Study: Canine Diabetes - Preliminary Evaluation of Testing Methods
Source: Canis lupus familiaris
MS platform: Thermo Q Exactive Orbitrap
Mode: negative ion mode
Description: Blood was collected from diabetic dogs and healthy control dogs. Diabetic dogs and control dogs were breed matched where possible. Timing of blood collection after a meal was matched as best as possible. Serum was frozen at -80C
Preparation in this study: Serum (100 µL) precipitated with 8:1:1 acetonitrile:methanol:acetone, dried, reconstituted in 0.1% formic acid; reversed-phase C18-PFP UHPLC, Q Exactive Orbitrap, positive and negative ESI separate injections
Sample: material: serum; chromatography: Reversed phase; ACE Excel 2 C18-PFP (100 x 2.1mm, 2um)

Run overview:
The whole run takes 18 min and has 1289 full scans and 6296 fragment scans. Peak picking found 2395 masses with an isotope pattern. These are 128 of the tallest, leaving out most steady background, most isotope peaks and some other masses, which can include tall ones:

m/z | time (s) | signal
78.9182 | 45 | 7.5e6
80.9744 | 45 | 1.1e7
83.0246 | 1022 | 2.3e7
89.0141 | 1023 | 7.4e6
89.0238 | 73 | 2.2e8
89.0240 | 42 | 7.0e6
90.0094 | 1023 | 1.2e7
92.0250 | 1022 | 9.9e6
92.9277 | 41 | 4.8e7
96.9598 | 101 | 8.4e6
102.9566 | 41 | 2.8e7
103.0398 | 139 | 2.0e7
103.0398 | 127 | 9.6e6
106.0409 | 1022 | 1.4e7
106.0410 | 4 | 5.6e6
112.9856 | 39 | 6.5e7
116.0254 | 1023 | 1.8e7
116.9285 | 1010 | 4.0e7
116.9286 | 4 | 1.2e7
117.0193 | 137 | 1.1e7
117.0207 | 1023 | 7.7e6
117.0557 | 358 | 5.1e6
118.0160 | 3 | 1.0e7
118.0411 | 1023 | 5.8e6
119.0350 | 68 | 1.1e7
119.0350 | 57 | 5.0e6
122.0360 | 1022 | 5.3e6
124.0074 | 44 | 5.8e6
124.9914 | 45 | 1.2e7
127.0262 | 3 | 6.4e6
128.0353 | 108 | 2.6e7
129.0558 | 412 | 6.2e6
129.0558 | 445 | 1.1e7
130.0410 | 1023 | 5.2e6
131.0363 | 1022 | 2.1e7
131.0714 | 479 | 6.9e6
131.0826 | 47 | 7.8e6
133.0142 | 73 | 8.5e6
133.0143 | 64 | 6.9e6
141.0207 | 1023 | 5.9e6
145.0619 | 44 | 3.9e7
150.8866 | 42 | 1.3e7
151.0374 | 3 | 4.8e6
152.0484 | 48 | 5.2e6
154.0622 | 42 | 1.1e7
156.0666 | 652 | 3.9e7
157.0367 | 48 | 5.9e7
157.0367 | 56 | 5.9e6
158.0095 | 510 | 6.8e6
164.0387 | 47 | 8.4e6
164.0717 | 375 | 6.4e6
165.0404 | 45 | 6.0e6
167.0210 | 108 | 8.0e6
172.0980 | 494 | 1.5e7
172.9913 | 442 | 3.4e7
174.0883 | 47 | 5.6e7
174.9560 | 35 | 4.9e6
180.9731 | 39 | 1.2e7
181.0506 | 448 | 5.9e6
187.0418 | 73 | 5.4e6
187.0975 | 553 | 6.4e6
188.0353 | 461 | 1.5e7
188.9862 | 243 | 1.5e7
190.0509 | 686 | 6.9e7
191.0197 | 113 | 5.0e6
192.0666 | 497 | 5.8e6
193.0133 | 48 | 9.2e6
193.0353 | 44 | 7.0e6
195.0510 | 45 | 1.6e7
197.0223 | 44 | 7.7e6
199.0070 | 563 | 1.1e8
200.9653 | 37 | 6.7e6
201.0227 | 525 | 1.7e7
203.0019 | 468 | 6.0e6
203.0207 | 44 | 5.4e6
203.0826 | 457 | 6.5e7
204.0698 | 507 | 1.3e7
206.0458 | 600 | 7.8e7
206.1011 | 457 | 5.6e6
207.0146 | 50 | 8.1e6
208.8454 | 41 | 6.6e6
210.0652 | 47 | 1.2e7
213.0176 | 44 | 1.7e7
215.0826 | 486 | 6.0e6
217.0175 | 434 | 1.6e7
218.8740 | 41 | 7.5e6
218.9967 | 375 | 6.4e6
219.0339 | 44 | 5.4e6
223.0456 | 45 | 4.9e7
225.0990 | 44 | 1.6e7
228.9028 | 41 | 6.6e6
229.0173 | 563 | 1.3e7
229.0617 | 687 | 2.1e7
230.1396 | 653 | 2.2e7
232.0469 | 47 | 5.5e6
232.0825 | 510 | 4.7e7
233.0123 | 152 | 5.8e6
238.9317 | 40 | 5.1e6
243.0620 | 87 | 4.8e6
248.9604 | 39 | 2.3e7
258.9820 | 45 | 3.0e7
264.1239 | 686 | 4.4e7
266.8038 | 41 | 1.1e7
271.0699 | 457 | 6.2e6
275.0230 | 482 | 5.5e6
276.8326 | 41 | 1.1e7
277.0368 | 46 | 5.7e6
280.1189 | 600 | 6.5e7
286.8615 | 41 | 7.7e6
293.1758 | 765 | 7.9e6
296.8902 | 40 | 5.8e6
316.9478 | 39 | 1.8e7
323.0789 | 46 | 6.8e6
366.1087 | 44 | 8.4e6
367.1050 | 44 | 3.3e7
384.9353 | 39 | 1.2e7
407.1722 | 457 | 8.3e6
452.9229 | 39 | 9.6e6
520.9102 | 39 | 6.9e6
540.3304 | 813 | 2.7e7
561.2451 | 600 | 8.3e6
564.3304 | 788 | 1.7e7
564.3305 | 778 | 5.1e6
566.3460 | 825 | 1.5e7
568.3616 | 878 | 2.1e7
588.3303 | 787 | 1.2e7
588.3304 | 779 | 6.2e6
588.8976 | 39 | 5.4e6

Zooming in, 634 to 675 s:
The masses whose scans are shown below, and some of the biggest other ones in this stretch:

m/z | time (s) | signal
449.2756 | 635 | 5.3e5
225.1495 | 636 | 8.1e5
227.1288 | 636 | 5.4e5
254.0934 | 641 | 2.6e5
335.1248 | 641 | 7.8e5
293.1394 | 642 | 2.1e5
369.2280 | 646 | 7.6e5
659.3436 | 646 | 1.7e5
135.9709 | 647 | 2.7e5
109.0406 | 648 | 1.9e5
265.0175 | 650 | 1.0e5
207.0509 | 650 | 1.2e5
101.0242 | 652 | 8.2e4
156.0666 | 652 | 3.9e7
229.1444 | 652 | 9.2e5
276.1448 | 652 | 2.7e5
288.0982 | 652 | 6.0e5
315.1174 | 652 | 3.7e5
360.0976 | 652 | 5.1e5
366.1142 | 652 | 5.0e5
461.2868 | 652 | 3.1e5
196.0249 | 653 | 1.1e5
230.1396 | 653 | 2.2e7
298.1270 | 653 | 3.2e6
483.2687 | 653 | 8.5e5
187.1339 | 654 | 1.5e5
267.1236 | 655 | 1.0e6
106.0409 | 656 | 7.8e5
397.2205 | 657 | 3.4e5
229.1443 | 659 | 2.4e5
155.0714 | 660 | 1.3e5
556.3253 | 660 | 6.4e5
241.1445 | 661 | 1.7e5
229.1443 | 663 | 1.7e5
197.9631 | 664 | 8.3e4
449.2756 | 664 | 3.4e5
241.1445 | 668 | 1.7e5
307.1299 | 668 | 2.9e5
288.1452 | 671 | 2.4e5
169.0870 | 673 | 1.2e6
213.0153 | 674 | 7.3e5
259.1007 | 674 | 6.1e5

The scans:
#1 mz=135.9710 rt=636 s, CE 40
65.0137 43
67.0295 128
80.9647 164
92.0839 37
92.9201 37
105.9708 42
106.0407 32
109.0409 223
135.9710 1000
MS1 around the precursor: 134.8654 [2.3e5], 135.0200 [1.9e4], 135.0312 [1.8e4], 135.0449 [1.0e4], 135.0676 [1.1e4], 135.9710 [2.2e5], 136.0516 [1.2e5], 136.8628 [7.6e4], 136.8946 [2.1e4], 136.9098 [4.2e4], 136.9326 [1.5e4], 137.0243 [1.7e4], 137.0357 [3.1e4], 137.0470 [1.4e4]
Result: Ion C2H2NO4S-, likely [M-H]- of C2H3NO4S; structure open.

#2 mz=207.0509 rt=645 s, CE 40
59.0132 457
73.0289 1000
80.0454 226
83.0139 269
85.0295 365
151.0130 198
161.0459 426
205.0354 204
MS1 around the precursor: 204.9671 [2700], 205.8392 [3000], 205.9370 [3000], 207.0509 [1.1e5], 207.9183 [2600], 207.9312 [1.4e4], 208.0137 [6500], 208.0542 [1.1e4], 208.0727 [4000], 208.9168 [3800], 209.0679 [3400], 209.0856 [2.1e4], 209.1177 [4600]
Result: Ion formula C7H11O7-; adduct and structure open.
Fragment ions:
- 161.0459 C6H9O5- (CH2O2 lost)
- 85.0295 C4H5O2- (C3H6O5 lost)
- 83.0139 C4H3O2- (C3H8O5 lost)
- 73.0289 C3H5O2- (C4H6O5 lost)
- 59.0132 C2H3O2- (C5H8O5 lost)

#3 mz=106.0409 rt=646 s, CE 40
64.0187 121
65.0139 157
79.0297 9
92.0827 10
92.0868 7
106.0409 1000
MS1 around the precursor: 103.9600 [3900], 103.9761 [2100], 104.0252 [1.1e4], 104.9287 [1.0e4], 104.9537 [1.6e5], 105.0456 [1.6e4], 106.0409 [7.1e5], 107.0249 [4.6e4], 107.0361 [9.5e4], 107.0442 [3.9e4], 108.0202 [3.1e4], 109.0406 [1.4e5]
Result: Ion C5H4N3-, likely [M-H]- of C5H5N3; structure open.
Chance of each structure for C5H5N3 [M-H]-:
- 2-(1-aminoethylidene)propanedinitrile, CC(N)=C(C#N)C#N 0.06
- CC(CC#N)=NC#N (in silico) 0.05
- other 0.89
Fragment ions:
- 106.0409 C5H4N3- (precursor)
- 79.0297 C4H3N2- (HCN lost)
- 65.0139 C3HN2- (C2H3N lost)
- 64.0187 C4H2N- (CH2N2 lost)

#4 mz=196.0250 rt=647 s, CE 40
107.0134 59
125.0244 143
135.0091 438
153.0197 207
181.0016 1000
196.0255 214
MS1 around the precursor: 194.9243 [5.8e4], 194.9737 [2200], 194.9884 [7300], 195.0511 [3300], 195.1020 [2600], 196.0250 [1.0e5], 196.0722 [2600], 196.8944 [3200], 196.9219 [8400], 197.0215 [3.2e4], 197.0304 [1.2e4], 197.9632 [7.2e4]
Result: Ion C8H6NO5-, likely [M-H]- of C8H7NO5; structure open.
Chance of each structure for C8H7NO5 [M-H]-:
- 5-Nitrovanillin, COc1cc(C=O)cc([N+](=O)[O-])c1O 0.57
- other 0.43
Fragment ions:
- 196.0255 C8H6NO5- (precursor)
- 153.0197 C7H5O4- (HNCO lost)
- 125.0244 C6H5O3- (C2HNO2 lost)

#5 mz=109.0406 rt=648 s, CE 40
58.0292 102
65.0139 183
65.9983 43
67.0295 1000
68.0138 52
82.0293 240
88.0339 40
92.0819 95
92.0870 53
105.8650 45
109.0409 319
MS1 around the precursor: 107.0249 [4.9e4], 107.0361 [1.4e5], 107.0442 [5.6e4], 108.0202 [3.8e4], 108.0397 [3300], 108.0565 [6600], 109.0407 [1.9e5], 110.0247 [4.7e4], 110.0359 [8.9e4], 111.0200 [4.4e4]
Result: Ion C5H5N2O-, likely [M-H]- of C5H6N2O; structure open.
Chance of each structure for C5H6N2O [M-H]-:
- N-[(Z)-2-cyanoethenyl]acetamide, CC(=O)NC=CC#N 0.43
- N-(1-cyanoethenyl)acetamide, C=C(C#N)NC(C)=O 0.08
- other 0.49
Fragment ions:
- 109.0409 C5H5N2O- (precursor)
- 82.0293 C4H4NO- (HCN lost)
- 68.0138 C3H2NO- (C2H3N lost)
- 67.0295 C3H3N2- (C2H2O lost)
- 65.9983 C3NO- (C2H5N lost)
- 65.0139 C3HN2- (C2H4O lost)

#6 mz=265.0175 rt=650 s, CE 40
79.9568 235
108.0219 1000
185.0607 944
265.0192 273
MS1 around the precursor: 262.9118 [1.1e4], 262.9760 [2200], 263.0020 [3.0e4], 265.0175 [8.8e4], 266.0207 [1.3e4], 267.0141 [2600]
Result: Ion C12H9O5S-, likely [M-H]- of C12H10O5S; structure open.
Fragment ions:
- 265.0192 C12H9O5S- (precursor)
- 185.0607 C12H9O2- (SO3 lost)
- 108.0219 C6H4O2-•

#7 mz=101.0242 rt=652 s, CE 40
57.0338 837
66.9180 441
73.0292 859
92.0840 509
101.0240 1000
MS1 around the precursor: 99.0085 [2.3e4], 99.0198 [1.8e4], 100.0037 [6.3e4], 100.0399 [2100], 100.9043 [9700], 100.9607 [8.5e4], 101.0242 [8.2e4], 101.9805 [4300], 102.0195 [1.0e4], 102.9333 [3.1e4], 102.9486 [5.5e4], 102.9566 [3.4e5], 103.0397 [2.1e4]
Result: Tentative composition C4H5O3-. The spectrum may be mixed.
Fragment ions:
- 101.0240 C4H5O3- (precursor)
- 73.0292 C3H5O2- (CO lost)
- 57.0338 C3H5O- (CO2 lost)

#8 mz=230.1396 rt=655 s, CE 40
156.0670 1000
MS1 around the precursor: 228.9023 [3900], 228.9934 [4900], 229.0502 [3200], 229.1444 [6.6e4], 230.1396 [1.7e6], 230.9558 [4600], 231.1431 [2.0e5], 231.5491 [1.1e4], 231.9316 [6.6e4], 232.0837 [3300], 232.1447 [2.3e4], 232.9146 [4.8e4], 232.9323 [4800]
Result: Ion C11H20NO4-, likely [M-H]- of C11H21NO4; structure open.
Chance of each structure for C11H21NO4 [M-H]-:
- CC(C)CC(NC(=O)OC(C)(C)C)C(=O)O 0.08
- Boc-isoleucine, CCC(C)C(NC(=O)OC(C)(C)C)C(=O)O 0.07
- CC(C)(C)OC(=O)NC(C(=O)O)C(C)(C)C 0.03
- other 0.82
Fragment ions:
- 156.0670 C7H10NO3- (C4H10O lost)

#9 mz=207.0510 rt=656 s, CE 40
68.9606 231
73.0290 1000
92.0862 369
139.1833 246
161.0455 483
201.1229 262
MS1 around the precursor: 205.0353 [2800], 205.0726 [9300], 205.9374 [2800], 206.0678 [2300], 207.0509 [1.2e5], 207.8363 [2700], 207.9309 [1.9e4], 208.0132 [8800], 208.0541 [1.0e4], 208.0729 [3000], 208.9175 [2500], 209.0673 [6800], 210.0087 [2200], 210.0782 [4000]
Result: Ion formula C7H11O7-; adduct and structure open.
Fragment ions:
- 161.0455 C6H9O5- (CH2O2 lost)
- 73.0290 C3H5O2- (C4H6O5 lost)

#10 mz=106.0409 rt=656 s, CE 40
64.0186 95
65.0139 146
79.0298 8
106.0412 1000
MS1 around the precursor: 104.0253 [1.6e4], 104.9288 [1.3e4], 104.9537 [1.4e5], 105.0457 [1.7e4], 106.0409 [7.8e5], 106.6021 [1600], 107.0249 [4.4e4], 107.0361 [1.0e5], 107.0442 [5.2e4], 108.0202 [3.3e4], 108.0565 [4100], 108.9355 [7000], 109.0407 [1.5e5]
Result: Ion C5H4N3-, likely [M-H]- of C5H5N3; structure open.
Chance of each structure for C5H5N3 [M-H]-:
- 2-(1-aminoethylidene)propanedinitrile, CC(N)=C(C#N)C#N 0.06
- CC(CC#N)=NC#N (in silico) 0.05
- other 0.89
Fragment ions:
- 106.0412 C5H4N3- (precursor)
- 79.0298 C4H3N2- (HCN lost)
- 65.0139 C3HN2- (C2H3N lost)
- 64.0186 C4H2N- (CH2N2 lost)

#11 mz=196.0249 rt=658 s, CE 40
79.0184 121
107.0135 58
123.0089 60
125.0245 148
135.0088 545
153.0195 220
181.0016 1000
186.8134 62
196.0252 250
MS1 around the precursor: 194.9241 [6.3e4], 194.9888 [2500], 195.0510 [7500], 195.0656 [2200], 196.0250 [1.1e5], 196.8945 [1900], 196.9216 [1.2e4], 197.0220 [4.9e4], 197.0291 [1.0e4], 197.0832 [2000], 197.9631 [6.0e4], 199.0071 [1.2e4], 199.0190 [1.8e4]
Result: Ion C8H6NO5-, likely [M-H]- of C8H7NO5; structure open.
Chance of each structure for C8H7NO5 [M-H]-:
- 5-Nitrovanillin, COc1cc(C=O)cc([N+](=O)[O-])c1O 0.57
- other 0.43
Fragment ions:
- 196.0252 C8H6NO5- (precursor)
- 153.0195 C7H5O4- (HNCO lost)
- 125.0245 C6H5O3- (C2HNO2 lost)
- 79.0184 C5H3O- (C3H3NO4 lost)

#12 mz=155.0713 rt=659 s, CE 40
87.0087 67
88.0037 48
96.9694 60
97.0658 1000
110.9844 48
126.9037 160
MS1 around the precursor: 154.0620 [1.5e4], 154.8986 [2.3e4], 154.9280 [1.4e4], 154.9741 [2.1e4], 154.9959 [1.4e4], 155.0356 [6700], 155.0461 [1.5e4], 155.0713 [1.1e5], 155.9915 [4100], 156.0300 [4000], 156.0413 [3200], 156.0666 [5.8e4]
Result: Ion C8H11O3-, likely [M-H]- of C8H12O3; structure open.
Fragment ions:
- 97.0658 C6H9O- (C2H2O2 lost)
- 87.0087 C3H3O3- (C5H8 lost)

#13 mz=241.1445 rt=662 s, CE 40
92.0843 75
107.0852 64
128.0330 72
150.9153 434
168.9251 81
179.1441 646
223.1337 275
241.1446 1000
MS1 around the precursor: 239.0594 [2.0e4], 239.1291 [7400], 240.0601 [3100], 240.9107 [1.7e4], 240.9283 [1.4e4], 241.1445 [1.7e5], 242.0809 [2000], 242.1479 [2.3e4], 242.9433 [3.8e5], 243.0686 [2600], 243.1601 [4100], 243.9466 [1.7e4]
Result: Ion formula C13H21O4-; adduct and structure open.
Chance of each structure for C13H22O4 [M-H]-:
- 7-(2-formyl-5-hydroxycyclopentyl)heptanoic acid, O=CC1CCC(O)C1CCCCCCC(=O)O 0.20
- other 0.80
Fragment ions:
- 241.1446 C13H21O4- (precursor)
- 223.1337 C13H19O3- (H2O lost)
- 179.1441 C12H19O- (CH2O3 lost)

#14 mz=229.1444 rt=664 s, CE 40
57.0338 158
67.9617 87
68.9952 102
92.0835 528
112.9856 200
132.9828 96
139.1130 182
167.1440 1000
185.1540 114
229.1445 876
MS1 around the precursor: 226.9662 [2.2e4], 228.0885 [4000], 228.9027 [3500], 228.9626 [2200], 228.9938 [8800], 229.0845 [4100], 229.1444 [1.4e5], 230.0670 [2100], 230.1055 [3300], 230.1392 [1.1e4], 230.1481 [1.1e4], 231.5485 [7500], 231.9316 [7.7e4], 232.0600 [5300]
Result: Ion C12H21O4-, likely [M-H]- of C12H22O4; structure open. Class: Fatty Acyls.
Chance of each structure for C12H22O4 [M-H]-:
- Dodecanedioic acid, O=C(O)CCCCCCCCCCC(=O)O 0.35
- other 0.65
Fragment ions:
- 229.1445 C12H21O4- (precursor)
- 185.1540 C11H21O2- (CO2 lost)
- 167.1440 C11H19O- (CH2O3 lost)
- 139.1130 C9H15O- (C3H6O3 lost)
- 57.0338 C3H5O- (C9H16O3 lost)

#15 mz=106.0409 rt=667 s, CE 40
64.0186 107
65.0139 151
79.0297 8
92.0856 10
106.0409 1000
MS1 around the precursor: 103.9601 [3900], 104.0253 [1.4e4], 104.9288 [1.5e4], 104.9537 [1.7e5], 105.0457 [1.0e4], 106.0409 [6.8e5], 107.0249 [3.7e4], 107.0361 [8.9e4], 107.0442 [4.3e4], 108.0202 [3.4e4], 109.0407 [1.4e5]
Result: Ion C5H4N3-, likely [M-H]- of C5H5N3; structure open.
Chance of each structure for C5H5N3 [M-H]-:
- 2-(1-aminoethylidene)propanedinitrile, CC(N)=C(C#N)C#N 0.06
- CC(CC#N)=NC#N (in silico) 0.05
- other 0.89
Fragment ions:
- 106.0409 C5H4N3- (precursor)
- 79.0297 C4H3N2- (HCN lost)
- 65.0139 C3HN2- (C2H3N lost)
- 64.0186 C4H2N- (CH2N2 lost)

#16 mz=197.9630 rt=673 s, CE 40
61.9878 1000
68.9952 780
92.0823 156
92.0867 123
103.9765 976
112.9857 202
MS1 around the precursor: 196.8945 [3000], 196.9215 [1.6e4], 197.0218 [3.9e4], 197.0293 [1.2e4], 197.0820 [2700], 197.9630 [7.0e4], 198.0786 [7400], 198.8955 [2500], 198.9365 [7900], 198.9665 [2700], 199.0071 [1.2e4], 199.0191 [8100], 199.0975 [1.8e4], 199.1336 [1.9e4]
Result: Likely salt cluster ion: C2NO5F3Na-.

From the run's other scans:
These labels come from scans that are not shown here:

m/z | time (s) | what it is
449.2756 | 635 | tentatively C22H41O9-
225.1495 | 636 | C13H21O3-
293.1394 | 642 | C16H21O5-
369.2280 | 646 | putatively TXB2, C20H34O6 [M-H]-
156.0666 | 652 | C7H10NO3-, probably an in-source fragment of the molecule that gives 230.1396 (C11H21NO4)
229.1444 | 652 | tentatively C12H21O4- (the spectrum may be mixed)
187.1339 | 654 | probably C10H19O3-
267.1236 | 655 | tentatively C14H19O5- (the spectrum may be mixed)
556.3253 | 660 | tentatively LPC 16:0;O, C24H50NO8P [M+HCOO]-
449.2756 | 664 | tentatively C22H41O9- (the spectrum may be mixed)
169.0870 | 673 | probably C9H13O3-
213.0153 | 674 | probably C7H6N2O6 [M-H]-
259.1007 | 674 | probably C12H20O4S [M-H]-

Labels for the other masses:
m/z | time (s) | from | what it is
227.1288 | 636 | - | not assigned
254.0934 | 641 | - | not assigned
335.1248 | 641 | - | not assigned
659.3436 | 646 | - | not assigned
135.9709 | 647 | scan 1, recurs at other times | probably C2H3NO4S [M-H]- (perhaps background, or a peak's tail)
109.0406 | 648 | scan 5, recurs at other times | probably C5H6N2O [M-H]- (perhaps background, or a peak's tail)
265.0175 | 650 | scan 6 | probably C12H10O5S [M-H]-
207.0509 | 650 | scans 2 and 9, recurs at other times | C7H11O7- (perhaps background, or a peak's tail)
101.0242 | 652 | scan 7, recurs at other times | tentatively C4H5O3- (the spectrum may be mixed) (perhaps background, or a peak's tail)
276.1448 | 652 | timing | probably [M+HCOO]- of the molecule that gives 230.1396 (C11H21NO4)
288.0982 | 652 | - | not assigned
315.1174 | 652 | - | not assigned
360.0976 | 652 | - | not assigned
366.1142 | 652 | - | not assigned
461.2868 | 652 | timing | probably [2M-H]- of the molecule that gives 230.1396 (C11H21NO4)
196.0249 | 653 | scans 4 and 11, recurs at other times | probably C8H7NO5 [M-H]- (perhaps background, or a peak's tail)
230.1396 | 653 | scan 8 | probably C11H21NO4 [M-H]-
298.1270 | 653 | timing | probably [M-H+HCOONa]- of the molecule that gives 230.1396 (C11H21NO4)
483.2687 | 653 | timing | probably [2M+Na-2H]- of the molecule that gives 230.1396 (C11H21NO4)
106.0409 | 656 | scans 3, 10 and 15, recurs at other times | probably C5H5N3 [M-H]- (perhaps background, or a peak's tail)
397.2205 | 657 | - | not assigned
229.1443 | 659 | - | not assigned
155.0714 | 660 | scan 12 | probably C8H12O3 [M-H]-
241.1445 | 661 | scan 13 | C13H21O4-
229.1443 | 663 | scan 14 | probably C12H22O4 [M-H]-
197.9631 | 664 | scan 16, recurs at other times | probably a salt cluster ion (perhaps background, or a peak's tail)
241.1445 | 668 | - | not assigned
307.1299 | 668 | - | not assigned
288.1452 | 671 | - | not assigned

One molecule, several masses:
- At 653 s, 6 masses probably come from one molecule, C11H21NO4: 230.1396 [M-H]-, 276.1448 [M+HCOO]-, 298.1270 [M-H+HCOONa]-, 461.2868 [2M-H]-, 483.2687 [2M+Na-2H]- and 156.0666 fragment.